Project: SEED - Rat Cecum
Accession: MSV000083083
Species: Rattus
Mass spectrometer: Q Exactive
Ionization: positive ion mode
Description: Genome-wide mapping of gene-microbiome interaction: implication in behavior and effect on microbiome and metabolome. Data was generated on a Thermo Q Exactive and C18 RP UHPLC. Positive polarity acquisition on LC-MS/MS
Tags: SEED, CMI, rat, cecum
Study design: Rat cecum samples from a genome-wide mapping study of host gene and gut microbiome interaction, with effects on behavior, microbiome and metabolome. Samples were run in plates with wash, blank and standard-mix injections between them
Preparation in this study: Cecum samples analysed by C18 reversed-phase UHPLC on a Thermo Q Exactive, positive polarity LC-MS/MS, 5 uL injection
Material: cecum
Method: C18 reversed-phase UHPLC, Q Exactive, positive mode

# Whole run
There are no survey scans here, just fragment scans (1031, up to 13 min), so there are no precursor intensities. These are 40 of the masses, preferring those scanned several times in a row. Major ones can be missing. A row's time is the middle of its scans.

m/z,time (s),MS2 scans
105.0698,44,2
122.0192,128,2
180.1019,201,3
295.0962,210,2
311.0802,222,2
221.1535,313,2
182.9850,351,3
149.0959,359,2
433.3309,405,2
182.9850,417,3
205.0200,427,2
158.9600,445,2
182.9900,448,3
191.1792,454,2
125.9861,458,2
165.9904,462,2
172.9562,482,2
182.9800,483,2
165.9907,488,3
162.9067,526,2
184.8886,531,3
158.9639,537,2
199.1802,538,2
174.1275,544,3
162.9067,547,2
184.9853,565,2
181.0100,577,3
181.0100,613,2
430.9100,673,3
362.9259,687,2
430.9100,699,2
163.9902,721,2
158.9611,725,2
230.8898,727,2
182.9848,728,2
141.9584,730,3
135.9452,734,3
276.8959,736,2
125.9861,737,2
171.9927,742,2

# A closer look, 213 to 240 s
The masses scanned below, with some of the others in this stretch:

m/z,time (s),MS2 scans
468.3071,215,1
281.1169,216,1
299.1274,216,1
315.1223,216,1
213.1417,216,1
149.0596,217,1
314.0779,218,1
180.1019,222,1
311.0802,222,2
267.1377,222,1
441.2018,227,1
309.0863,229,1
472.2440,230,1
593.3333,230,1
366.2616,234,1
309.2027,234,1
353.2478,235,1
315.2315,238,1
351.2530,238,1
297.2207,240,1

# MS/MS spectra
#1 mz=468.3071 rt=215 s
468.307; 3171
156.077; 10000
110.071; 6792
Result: Peaks explained: 156.077 C6H10N3O2+, 110.071 C5H8N3+. Ion C24H42N3O6+, likely [M+H]+ of C24H41N3O6; structure open. Confidence 0.95. Class: Carboxylic acids and derivatives.

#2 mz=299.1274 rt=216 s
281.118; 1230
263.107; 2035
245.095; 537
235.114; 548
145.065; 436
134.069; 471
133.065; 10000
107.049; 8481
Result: Losses: H4O2 (two waters) to 263.107. Putatively Enterolactone (C18H18O4, [M+H]+): c1ccc(O)cc1CC1COC(=O)C1Cc1cccc(O)c1 Stereochemistry is not determined.

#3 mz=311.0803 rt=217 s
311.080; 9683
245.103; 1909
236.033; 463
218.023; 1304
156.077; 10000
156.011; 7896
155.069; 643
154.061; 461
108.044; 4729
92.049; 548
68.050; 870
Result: Fragments: 156.077 C6H10N3O2+, 156.011 C6H6NO2S+, 108.044 C6H6NO+. [M+H]+ of Sulfadimethoxine (C12H14N4O4S); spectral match. COc1cc(NS(=O)(=O)c2ccc(N)cc2)nc(OC)n1 Alternative with the same formula: Sulfadoxine (COc1ncnc(NS(=O)(=O)c2ccc(N)cc2)c1OC).

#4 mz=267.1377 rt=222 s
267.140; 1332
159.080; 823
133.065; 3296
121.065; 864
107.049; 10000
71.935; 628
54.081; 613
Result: Peaks explained: 159.080 C11H11O+, 133.065 C9H9O+, 121.065 C8H9O+, 107.049 C7H7O+. Ion formula C18H19O2+; adduct and structure open. Confidence 1.00.

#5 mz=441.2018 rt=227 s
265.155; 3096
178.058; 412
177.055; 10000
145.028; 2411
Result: Fragment formulas: 265.155 C14H21N2O3+, 177.055 C10H9O3+, 145.028 C9H5O2+. C24H28N2O6, seen as [M+H]+; assigned to Diferuloyl putrescine, COc1cc(C=CC(=O)NCCCCNC(=O)C=Cc2ccc(O)c(OC)c2)ccc1O. Confidence 0.95. Class: Cinnamic acids and derivatives.
Structure candidates for C24H28N2O6 [M+H]+, most likely first:
Diferuloyl putrescine, COc1cc(C=CC(=O)NCCCCNC(=O)C=Cc2ccc(O)c(OC)c2)ccc1O, p=95%
other, p=5%

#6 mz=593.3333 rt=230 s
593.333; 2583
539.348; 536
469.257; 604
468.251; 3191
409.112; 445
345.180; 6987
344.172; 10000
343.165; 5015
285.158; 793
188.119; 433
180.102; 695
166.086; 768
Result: Assigned ions: 345.180 C19H25N2O4+, 343.165 C19H23N2O4+. Ion C33H45N4O6+, likely [M+H]+ of C33H44N4O6; structure open. Confidence 0.98.
Structure candidates for C33H44N4O6 [M+H]+, most likely first:
Urobilinogen, CCC1=C(C)C(Cc2[nH]c(Cc3[nH]c(CC4NC(=O)C(C)=C4CC)c(C)c3CCC(=O)O)c(CCC(=O)O)c2C)NC1=O, p=49%
CCC=C(C)C(CC1=NC(=Cc2[nH]c(CC3NC(=O)C(C)=C3CC)c(C)c2CCC(=O)O)C(CCC(=O)O)=C1C)NC=O, p=4%
other, p=47%

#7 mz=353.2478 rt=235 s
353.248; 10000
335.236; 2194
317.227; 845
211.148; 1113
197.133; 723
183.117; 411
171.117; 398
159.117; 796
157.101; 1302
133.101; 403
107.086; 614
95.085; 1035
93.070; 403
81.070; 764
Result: Fragment formulas: 335.236 C24H31O+, 211.148 C16H19+, 157.101 C12H13+, 95.085 C7H11+. Ion formula C24H33O2+; adduct and structure open. Confidence 0.99. Class: Steroids and steroid derivatives.

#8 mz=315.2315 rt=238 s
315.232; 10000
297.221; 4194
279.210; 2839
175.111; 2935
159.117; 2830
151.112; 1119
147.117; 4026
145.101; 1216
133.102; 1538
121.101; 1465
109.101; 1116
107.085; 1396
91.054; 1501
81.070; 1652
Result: Assigned ions: 297.221 C21H29O+, 279.210 C21H27+, 175.111 C12H15O+, 147.117 C11H15+. Ion formula C21H31O2+; adduct and structure open. Confidence 1.00. Class: Steroids and steroid derivatives.

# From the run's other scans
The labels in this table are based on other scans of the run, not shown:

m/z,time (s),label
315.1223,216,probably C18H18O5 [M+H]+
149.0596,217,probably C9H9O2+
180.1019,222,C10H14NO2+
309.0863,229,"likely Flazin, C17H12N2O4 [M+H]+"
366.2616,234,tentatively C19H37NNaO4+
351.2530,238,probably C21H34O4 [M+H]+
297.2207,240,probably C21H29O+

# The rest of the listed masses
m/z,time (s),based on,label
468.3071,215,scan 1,probably C24H41N3O6 [M+H]+
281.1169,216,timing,probably [M+H-H2O]+ of the molecule that gives 299.1274 (putatively Enterolactone)
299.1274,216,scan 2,"putatively Enterolactone, C18H18O4 [M+H]+"
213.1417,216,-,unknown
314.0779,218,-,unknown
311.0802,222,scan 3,"putatively Sulfadimethoxine or an isomer, C12H14N4O4S [M+H]+, often an added standard"
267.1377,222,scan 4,C18H19O2+
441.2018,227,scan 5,"Diferuloyl putrescine, C24H28N2O6 [M+H]+"
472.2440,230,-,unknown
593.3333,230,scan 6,probably C33H44N4O6 [M+H]+
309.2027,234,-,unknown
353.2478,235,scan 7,C24H33O2+
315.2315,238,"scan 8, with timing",probably [M+H-2H2O]+ of the molecule that gives 351.2530 (C21H34O4)

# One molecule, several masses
- At 216 s, 2 masses probably come from one molecule, putatively Enterolactone (C18H18O4): 299.1274 [M+H]+ and 281.1169 [M+H-H2O]+.
- At 238 s, 2 masses probably come from one molecule, C21H34O4: 351.2530 [M+H]+ and 315.2315 [M+H-2H2O]+.